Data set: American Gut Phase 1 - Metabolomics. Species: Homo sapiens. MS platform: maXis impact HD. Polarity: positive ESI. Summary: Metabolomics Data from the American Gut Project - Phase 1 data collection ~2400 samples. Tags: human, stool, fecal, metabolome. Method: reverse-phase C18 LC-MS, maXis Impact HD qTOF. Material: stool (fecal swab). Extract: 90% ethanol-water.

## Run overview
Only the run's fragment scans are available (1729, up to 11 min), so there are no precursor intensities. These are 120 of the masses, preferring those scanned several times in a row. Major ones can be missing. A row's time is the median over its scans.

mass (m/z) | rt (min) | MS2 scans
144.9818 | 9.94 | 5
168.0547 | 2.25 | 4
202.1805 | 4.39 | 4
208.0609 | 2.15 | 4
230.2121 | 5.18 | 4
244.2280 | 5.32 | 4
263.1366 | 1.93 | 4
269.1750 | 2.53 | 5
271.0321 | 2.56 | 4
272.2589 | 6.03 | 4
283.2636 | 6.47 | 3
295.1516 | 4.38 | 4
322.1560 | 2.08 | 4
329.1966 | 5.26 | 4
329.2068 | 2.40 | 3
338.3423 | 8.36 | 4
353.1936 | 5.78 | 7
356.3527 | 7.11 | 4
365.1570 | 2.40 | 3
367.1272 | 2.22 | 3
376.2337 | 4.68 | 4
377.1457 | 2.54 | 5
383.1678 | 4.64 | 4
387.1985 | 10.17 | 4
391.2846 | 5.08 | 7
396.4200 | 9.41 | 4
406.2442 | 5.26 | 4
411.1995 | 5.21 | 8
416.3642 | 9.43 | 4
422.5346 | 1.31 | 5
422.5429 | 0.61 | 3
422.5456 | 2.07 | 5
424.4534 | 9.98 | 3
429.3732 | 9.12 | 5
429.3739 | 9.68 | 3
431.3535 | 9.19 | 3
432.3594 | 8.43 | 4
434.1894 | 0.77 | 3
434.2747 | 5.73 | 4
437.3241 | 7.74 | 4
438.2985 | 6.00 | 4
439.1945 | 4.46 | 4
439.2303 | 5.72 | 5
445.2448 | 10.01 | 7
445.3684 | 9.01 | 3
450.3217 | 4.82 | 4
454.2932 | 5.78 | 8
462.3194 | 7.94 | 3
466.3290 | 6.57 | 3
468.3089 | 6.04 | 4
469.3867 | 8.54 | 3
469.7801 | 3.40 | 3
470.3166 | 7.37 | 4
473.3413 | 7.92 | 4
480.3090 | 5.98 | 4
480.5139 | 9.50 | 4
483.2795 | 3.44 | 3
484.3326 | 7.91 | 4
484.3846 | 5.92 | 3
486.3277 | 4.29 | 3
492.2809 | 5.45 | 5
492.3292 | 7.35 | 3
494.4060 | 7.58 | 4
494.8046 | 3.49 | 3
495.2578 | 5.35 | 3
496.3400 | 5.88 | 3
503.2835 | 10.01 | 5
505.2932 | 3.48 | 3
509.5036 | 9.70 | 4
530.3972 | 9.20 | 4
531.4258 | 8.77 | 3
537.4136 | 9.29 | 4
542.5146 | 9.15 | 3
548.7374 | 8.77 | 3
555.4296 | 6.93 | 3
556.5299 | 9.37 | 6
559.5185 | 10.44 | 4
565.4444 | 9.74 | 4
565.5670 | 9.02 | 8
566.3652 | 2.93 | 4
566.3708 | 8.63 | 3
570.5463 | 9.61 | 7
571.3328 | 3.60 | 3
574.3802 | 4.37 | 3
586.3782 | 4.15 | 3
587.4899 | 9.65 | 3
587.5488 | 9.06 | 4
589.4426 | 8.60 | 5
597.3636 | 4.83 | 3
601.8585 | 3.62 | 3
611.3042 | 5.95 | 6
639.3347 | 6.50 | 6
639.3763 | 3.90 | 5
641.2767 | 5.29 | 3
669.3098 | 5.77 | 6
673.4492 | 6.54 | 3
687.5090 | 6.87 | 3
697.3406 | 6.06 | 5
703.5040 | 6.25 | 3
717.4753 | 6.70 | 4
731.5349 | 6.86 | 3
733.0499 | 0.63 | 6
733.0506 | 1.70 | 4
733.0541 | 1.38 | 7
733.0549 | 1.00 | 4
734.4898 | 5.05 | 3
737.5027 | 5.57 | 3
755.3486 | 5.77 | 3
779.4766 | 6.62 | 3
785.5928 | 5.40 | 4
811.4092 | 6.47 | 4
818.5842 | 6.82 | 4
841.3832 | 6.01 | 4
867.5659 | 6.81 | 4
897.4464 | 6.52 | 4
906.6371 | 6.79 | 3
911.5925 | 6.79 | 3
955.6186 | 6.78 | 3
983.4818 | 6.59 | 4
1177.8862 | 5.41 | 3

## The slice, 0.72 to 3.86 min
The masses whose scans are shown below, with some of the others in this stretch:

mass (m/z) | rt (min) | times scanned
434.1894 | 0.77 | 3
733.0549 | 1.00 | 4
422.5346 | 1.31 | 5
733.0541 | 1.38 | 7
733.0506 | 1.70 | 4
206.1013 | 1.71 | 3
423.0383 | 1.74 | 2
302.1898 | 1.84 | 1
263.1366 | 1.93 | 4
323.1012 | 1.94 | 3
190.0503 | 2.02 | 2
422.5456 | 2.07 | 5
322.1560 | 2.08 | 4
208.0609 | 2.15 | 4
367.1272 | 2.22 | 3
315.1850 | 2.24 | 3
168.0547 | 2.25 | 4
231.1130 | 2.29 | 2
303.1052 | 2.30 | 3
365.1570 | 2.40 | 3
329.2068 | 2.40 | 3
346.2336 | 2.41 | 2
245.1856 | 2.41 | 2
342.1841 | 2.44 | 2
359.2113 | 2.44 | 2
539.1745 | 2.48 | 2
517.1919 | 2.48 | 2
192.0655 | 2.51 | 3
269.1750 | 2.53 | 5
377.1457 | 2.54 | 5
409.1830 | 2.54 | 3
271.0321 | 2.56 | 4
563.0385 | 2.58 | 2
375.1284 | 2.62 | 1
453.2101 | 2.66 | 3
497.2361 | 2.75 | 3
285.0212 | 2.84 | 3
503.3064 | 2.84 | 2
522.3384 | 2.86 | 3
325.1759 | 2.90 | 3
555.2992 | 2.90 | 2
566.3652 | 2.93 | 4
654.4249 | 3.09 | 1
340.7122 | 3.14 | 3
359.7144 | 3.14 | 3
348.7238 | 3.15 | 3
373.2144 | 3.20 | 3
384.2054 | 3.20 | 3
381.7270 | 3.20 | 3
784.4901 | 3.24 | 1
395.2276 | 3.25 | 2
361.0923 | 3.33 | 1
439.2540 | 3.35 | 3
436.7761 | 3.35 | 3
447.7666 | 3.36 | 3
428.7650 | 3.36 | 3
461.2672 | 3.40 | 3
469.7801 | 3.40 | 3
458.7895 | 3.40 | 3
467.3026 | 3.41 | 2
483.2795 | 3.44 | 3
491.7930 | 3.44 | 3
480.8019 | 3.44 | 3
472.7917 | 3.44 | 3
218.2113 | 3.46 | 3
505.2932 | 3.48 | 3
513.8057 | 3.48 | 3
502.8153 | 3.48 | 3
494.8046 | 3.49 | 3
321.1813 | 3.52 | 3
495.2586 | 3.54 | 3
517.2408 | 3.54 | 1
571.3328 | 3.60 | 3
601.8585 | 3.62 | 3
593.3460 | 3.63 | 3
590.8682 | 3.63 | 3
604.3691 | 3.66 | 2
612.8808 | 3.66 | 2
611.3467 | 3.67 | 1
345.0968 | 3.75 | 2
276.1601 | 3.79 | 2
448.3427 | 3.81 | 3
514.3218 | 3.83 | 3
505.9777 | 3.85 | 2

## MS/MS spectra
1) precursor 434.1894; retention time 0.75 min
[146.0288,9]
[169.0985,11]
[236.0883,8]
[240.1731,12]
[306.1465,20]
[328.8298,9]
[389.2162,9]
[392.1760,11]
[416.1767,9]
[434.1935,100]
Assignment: Candidate ion formulas, none certain: C22H26F2N3O4+, score 0.16.

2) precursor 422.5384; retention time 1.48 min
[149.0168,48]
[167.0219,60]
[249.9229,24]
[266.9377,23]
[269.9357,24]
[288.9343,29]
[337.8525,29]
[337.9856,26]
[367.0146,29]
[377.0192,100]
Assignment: Likely inorganic or metal-containing ion. (p = 0.65)

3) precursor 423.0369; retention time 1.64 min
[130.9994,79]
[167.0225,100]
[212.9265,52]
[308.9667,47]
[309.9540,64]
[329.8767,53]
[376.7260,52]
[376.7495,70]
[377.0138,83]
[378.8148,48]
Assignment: Likely inorganic or metal-containing ion. (p = 0.65)

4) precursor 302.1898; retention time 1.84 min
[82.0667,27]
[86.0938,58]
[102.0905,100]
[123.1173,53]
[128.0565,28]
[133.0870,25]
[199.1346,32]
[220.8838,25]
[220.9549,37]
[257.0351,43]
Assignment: Small ions: 123.1173 C9H15+.

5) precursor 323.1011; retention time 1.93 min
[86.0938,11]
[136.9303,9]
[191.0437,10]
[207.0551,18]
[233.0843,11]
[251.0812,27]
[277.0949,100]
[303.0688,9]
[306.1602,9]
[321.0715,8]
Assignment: Tentative composition C18H15N2O4+. This scan alone may not settle the call.

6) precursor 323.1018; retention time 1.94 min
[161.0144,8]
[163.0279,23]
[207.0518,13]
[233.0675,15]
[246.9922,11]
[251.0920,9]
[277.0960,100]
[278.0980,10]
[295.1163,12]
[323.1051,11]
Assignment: Likely metal adduct ion. (p = 0.51)

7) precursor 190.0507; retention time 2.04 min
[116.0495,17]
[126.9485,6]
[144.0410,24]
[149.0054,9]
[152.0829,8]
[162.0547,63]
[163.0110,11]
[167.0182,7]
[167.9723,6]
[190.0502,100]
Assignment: Likely formula C10H7NO3 ([M+H]+, ion C10H8NO3+). This scan alone may not settle the call. (p = 0.75).
Candidates for C10H7NO3 [M+H]+, with the chance of each:
11% Kynurenic acid, O=C(O)c1cc(=O)c2ccccc2[nH]1
4% 8-hydroxy-2-quinolinecarboxylic acid, O=C(O)c1ccc2cccc(O)c2n1
85% other
Fragment ions:
116.0495 C8H6N+ (C2H2O3 lost)
162.0547 C9H8NO2+ (CO lost)
190.0502 precursor

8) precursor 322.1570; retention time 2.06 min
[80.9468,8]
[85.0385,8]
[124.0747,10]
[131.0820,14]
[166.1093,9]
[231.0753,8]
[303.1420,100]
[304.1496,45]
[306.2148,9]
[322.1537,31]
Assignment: Tentative composition C19H20N3O2+. This scan alone may not settle the call.

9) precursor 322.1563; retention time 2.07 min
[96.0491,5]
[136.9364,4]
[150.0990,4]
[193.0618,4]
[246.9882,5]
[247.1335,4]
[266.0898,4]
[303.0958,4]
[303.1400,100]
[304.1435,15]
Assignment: Tentative composition C19H20N3O2+. This scan alone may not settle the call.

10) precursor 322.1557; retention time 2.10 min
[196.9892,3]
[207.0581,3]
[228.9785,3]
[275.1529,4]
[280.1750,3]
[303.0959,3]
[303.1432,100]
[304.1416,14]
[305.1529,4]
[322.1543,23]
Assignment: Tentative composition C19H20N3O2+. This scan alone may not settle the call.

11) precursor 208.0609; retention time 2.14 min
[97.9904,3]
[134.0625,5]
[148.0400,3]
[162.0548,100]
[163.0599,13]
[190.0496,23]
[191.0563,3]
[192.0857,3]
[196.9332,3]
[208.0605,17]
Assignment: Likely formula C10H9NO4 ([M+H]+, ion C10H10NO4+). This scan alone may not settle the call. (p = 0.92).
Fragment ions:
162.0548 C9H8NO2+ (CH2O2 lost)
190.0496 C10H8NO3+ (H2O lost)
208.0605 precursor

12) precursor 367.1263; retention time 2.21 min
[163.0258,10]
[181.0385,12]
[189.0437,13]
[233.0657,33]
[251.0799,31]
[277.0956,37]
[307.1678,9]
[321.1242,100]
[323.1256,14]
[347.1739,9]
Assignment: Tentative composition C20H19N2O5+. This scan alone may not settle the call. (p = 0.72).
Fragment ions:
163.0258 C8H5NO3+•
251.0799 C12H13NO5+•
277.0956 C17H13N2O2+ (C3H6O3 lost)
321.1242 C19H17N2O3+ (CH2O2 lost)

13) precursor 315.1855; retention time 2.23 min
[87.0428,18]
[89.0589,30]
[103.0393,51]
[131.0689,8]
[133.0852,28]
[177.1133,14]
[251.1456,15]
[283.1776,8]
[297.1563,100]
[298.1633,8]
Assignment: Reads as magnesium adduct ion (MgC15H31O3S+). (p = 0.50)

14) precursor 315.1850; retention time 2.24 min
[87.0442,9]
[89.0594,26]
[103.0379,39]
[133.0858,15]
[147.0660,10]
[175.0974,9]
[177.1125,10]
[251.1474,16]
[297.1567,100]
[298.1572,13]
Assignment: Reads as magnesium adduct ion (MgC15H31O3S+). (p = 0.50)

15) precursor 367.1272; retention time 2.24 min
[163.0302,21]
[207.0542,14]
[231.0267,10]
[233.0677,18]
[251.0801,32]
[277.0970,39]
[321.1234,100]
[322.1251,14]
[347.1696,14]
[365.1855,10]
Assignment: Tentative composition C20H19N2O5+. This scan alone may not settle the call. (p = 0.73).
Fragment ions:
207.0542 C13H7N2O+ (C7H12O4 lost)
233.0677 C12H11NO4+•
251.0801 C15H11N2O2+ (C5H8O3 lost)
277.0970 C17H13N2O2+ (C3H6O3 lost)
321.1234 C19H17N2O3+ (CH2O2 lost)

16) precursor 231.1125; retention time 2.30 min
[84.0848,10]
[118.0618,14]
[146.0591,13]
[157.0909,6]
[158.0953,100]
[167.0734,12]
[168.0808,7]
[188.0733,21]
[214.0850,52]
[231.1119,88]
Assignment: Ion formula C13H15N2O2+; adduct and structure open. This scan alone may not settle the call.

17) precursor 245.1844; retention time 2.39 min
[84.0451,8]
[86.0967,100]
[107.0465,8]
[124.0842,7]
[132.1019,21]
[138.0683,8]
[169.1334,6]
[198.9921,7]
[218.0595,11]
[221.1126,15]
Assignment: Tentatively Leucylleucine, CC(C)CC(N)C(=O)NC(CC(C)C)C(=O)O or a related isomer (C12H24N2O3, [M+H]+). (p = 0.68). Class: Carboxylic acids and derivatives. This scan alone may not settle the call.
Candidates for C12H24N2O3 [M+H]+, with the chance of each:
42% Leucylleucine, CC(C)CC(N)C(=O)NC(CC(C)C)C(=O)O
4% H-Leu-Ile-OH, CCC(C)C(NC(=O)C(N)CC(C)C)C(=O)O
3% H-Ile-Leu-OH, CCC(C)C(N)C(=O)NC(CC(C)C)C(=O)O
3% Isoleucylisoleucine, CCC(C)C(N)C(=O)NC(C(=O)O)C(C)CC
48% other
Fragment ions:
84.0451 C4H6NO+ (C8H19NO2 lost)
86.0967 C5H12N+ (C7H13NO3 lost)
132.1019 C6H14NO2+ (C6H11NO lost)
169.1334 C9H17N2O+ (C3H8O2 lost)

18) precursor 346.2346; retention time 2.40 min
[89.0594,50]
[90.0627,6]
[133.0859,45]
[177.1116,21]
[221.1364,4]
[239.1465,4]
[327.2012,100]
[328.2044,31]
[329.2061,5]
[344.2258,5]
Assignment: Tentatively heptaethylene glycol, OCCOCCOCCOCCOCCOCCOCCO (C14H30O8, [M+NH4]+). What was isolated is the M+2 isotope of that ion. (p = 0.53)

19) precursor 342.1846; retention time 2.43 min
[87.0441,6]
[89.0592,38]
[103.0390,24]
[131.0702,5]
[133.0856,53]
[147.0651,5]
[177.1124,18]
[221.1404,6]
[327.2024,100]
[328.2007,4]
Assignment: Reads as magnesium adduct ion (MgC18H28N3S+). (p = 0.64)

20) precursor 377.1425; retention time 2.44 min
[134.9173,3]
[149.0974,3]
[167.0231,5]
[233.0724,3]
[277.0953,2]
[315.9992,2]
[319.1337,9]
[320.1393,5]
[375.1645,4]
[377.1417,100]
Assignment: Tentative composition C14H26NaO10+. This scan alone may not settle the call.

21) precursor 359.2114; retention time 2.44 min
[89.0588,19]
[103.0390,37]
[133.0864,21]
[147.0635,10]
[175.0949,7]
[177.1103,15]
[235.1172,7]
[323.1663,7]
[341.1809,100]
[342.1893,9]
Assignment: Reads as magnesium adduct ion (MgC17H35O4S+). (p = 0.81)

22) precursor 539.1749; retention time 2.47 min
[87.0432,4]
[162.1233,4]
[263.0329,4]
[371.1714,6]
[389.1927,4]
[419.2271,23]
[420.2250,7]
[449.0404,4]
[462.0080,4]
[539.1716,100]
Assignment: Small ions: 162.1233 C6H16N3O2+, 87.0432 C4H7O2+.

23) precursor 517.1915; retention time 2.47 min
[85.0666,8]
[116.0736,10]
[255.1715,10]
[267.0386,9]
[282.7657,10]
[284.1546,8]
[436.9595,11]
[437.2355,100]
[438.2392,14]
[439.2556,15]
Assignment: Tentative composition C18H38NaO13S+. Another ion of the same compound would help confirm this. (p = 0.60).
Fragment ions:
437.2355 C18H38NaO10+ (SO3 lost)

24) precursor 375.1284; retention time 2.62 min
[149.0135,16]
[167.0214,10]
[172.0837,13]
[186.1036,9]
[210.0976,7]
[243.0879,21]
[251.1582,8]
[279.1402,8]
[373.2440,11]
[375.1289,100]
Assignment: Tentative composition C17H19N4O6+. This scan alone may not settle the call.

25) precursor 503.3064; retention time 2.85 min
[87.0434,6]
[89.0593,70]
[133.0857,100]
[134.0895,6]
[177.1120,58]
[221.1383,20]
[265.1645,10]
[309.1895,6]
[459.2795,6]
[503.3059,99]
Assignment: C22H46O12, seen as [M+H]+. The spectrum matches undecaethylene glycol, OCCOCCOCCOCCOCCOCCOCCOCCOCCOCCOCCO (MSI level 2). (Organic oxygen compounds / Organooxygen compounds).
Fragment ions:
87.0434 C4H7O2+
89.0593 C4H9O2+ (piece *CCOCCO)
133.0857 C6H13O3+ (piece *CCOCCOCCO)
177.1120 C8H17O4+ (piece *CCOCCOCCOCCO)
221.1383 C10H21O5+ (piece *CCOCCOCCOCCOCCO)
265.1645 C12H25O6+ (piece *CCOCCOCCOCCOCCOCCO)
503.3059 precursor

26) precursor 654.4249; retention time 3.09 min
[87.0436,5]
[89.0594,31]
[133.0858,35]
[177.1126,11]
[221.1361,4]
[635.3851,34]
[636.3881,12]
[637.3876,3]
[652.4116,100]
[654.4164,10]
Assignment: Small ions: 89.0594 C4H9O2+, 87.0436 C4H7O2+.

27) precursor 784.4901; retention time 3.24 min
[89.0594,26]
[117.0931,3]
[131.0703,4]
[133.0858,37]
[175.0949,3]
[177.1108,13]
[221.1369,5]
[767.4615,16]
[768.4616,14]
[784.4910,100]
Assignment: Ion formula C34H74NO18+; adduct and structure open. (p = 0.93). Class: Organooxygen compounds.
Fragment ions:
89.0594 C4H9O2+
131.0703 C6H11O3+
133.0858 C6H13O3+
767.4615 C34H71O18+ (NH3 lost)
768.4616 C33H70NO18+ (CH4 lost)
784.4910 precursor

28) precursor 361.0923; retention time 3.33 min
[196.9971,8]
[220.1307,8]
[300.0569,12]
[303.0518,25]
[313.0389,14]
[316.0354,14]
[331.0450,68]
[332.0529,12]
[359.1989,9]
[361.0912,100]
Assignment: Likely formula C18H16O8 ([M+H]+, ion C18H17O8+). (p = 0.78).
Candidates for C18H16O8 [M+H]+, with the chance of each:
10% Sideritoflavone, COc1c(OC)c(O)c2c(=O)cc(-c3ccc(O)c(O)c3)oc2c1OC
5% Thymonin, COc1cc(-c2cc(=O)c3c(O)c(O)c(OC)c(OC)c3o2)ccc1O
4% Sudachitin, COc1cc(-c2cc(=O)c3c(O)c(OC)c(O)c(OC)c3o2)ccc1O
81% other
Fragment ions:
303.0518 C15H11O7+ (C3H6O lost)
331.0450 C16H11O8+ (C2H6 lost)
332.0529 C16H12O8+•
361.0912 precursor

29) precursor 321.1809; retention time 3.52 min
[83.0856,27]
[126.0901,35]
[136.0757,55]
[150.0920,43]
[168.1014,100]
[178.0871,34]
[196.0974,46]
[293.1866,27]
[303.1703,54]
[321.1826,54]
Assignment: Likely formula C17H24N2O4 ([M+H]+, ion C17H25N2O4+). (p = 0.90).
Fragment ions:
83.0856 C6H11+
136.0757 C8H10NO+ (C9H15NO3 lost)
150.0920 C9H12NO+ (C8H13NO3 lost)
168.1014 C9H14NO2+ (C8H11NO2 lost)
178.0871 C10H12NO2+ (C7H13NO2 lost)
196.0974 C10H14NO3+ (C7H11NO lost)
293.1866 C16H25N2O3+ (CO lost)
303.1703 C17H23N2O3+ (H2O lost)
321.1826 precursor

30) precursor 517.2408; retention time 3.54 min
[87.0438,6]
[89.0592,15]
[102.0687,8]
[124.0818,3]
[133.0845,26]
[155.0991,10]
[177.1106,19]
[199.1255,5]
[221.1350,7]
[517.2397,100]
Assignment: Tentative composition C26H38NaO9+. Another ion of the same compound would help confirm this.

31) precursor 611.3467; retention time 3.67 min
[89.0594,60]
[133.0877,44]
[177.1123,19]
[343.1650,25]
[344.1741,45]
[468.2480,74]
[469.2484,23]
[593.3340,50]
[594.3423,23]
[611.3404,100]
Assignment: Likely formula C33H46N4O7 ([M+H]+, ion C33H47N4O7+). (p = 0.90).
Fragment ions:
343.1650 C19H23N2O4+
344.1741 C22H22N3O+
468.2480 C26H34N3O5+ (C7H13NO2 lost)
593.3340 C33H45N4O6+ (H2O lost)
594.3423 C33H46N4O6+•
611.3404 precursor

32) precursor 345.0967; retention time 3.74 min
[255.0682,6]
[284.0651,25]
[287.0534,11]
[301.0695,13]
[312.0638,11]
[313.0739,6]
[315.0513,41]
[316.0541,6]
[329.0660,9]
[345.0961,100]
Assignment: Ion formula C18H17O7+; adduct and structure open. (p = 1.00). Class: Flavonoids.
Candidates for C18H16O7 [M+H]+, with the chance of each:
13% Cirsilineol, COc1cc(-c2cc(=O)c3c(O)c(OC)c(OC)cc3o2)ccc1O
5% 3',4'-Dihydroxy-5,6,7-trimethoxyflavone, COc1cc2oc(-c3ccc(O)c(O)c3)cc(=O)c2c(OC)c1OC
3% Nevadensin, COc1ccc(-c2cc(=O)c3c(O)c(OC)c(O)c(OC)c3o2)cc1
79% other
Fragment ions:
287.0534 C15H11O6+ (C3H6O lost)
301.0695 C16H13O6+ (C2H4O lost)
312.0638 C17H12O6+•
315.0513 C16H11O7+ (C2H6 lost)
329.0660 C17H13O7+ (CH4 lost)
345.0961 precursor

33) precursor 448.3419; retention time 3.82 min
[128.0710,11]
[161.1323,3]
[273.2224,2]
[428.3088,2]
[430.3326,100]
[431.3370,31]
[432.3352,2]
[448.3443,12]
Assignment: Ion formula C27H46NO4+; adduct and structure open. (p = 1.00). Class: Steroids and steroid derivatives.
Fragment ions:
128.0710 C6H10NO2+
430.3326 C27H44NO3+ (H2O lost)
448.3443 precursor

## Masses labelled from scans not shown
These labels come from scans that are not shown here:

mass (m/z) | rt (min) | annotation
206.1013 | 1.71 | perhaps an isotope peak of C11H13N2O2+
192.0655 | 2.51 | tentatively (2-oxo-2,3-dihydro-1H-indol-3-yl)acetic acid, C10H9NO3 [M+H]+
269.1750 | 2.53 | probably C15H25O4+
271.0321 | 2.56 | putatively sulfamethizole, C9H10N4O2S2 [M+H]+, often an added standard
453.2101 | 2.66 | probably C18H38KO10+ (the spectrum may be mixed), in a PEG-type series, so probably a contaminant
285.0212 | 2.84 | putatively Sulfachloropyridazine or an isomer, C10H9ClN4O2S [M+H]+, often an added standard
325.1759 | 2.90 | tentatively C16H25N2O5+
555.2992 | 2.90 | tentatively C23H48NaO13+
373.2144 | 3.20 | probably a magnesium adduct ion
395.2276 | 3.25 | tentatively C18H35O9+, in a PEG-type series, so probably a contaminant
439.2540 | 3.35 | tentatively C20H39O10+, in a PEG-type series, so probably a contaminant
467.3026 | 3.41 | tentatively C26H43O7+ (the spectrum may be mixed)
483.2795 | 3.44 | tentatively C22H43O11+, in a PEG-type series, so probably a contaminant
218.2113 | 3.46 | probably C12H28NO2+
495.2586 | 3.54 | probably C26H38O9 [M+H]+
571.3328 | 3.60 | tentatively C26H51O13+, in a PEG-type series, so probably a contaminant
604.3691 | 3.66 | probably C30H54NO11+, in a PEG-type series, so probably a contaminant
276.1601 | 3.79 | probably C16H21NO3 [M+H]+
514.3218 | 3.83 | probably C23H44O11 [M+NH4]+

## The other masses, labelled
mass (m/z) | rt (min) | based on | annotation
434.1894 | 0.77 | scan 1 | unassigned
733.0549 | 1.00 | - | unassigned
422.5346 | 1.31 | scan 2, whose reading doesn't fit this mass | unassigned
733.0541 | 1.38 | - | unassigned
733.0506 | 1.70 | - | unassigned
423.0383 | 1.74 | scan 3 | probably an inorganic or metal-containing ion
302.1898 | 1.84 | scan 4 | unassigned
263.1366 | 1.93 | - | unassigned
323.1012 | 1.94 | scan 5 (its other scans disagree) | tentatively C18H15N2O4+
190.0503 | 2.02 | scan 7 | probably C10H7NO3 [M+H]+
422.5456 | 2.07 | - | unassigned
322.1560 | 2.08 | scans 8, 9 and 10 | tentatively C19H20N3O2+
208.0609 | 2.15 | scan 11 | probably C10H9NO4 [M+H]+
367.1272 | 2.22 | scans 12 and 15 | tentatively C20H19N2O5+
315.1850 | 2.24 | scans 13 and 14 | probably a magnesium adduct ion, in a PEG-type series, so probably a contaminant
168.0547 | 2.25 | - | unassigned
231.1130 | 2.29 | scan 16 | probably C13H15N2O2+
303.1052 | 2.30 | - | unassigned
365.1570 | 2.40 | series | probably an ethoxylated polymer, one of a series with steps of C2H4O
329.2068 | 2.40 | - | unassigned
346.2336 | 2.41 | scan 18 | perhaps an isotope peak of C14H34NO8+
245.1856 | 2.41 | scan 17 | tentatively Leucylleucine or an isomer, C12H24N2O3 [M+H]+
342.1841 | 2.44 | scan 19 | probably a magnesium adduct ion
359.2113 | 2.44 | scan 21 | probably a magnesium adduct ion, in a PEG-type series, so probably a contaminant
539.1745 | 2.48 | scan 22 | unassigned
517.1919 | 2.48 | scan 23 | tentatively C18H38NaO13S+
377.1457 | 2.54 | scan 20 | tentatively C14H26NaO10+
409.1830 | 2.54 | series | probably an ethoxylated polymer, one of a series with steps of C2H4O
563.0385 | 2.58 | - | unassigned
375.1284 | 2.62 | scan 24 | tentatively C17H19N4O6+
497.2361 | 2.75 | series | probably an ethoxylated polymer, one of a series with steps of C2H4O
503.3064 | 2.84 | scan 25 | putatively undecaethylene glycol, C22H46O12 [M+H]+, usually a lab contaminant
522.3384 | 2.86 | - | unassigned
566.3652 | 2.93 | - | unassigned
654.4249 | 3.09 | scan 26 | unassigned
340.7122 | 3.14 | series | probably an ethoxylated polymer, one of a series with steps of C2H4O
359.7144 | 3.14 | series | probably an ethoxylated polymer, one of a series with steps of C2H4O
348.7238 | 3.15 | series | probably an ethoxylated polymer, one of a series with steps of C2H4O
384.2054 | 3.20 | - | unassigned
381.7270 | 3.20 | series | probably an ethoxylated polymer, one of a series with steps of C2H4O
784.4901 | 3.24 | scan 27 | C34H74NO18+
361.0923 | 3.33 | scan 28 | probably C18H16O8 [M+H]+
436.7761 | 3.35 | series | probably an ethoxylated polymer, one of a series with steps of C2H4O
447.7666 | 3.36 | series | probably an ethoxylated polymer, one of a series with steps of C2H4O
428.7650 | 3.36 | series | probably an ethoxylated polymer, one of a series with steps of C2H4O
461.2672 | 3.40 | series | probably an ethoxylated polymer, one of a series with steps of C2H4O
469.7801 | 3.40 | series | probably an ethoxylated polymer, one of a series with steps of C2H4O
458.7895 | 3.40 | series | probably an ethoxylated polymer, one of a series with steps of C2H4O
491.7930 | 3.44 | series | probably an ethoxylated polymer, one of a series with steps of C2H4O
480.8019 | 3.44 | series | probably an ethoxylated polymer, one of a series with steps of C2H4O
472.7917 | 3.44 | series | probably an ethoxylated polymer, one of a series with steps of C2H4O
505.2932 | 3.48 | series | probably an ethoxylated polymer, one of a series with steps of C2H4O
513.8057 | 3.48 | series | probably an ethoxylated polymer, one of a series with steps of C2H4O
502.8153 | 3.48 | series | probably an ethoxylated polymer, one of a series with steps of C2H4O
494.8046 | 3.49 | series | probably an ethoxylated polymer, one of a series with steps of C2H4O
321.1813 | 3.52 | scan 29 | probably C17H24N2O4 [M+H]+
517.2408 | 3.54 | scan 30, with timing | probably [M+Na]+ of the molecule that gives 495.2586 (C26H38O9)
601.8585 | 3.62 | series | probably an ethoxylated polymer, one of a series with steps of C2H4O
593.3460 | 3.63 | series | probably an ethoxylated polymer, one of a series with steps of C2H4O
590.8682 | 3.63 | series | probably an ethoxylated polymer, one of a series with steps of C2H4O
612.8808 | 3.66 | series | probably an ethoxylated polymer, one of a series with steps of C2H4O
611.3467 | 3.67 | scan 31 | probably C33H46N4O7 [M+H]+
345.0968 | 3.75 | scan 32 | C18H17O7+
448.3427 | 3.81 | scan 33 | C27H46NO4+
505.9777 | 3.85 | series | probably an ethoxylated polymer, one of a series with steps of C2H4O

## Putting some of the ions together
- At 3.54 min, 2 masses probably come from one molecule, C26H38O9: 495.2586 [M+H]+ and 517.2408 [M+Na]+.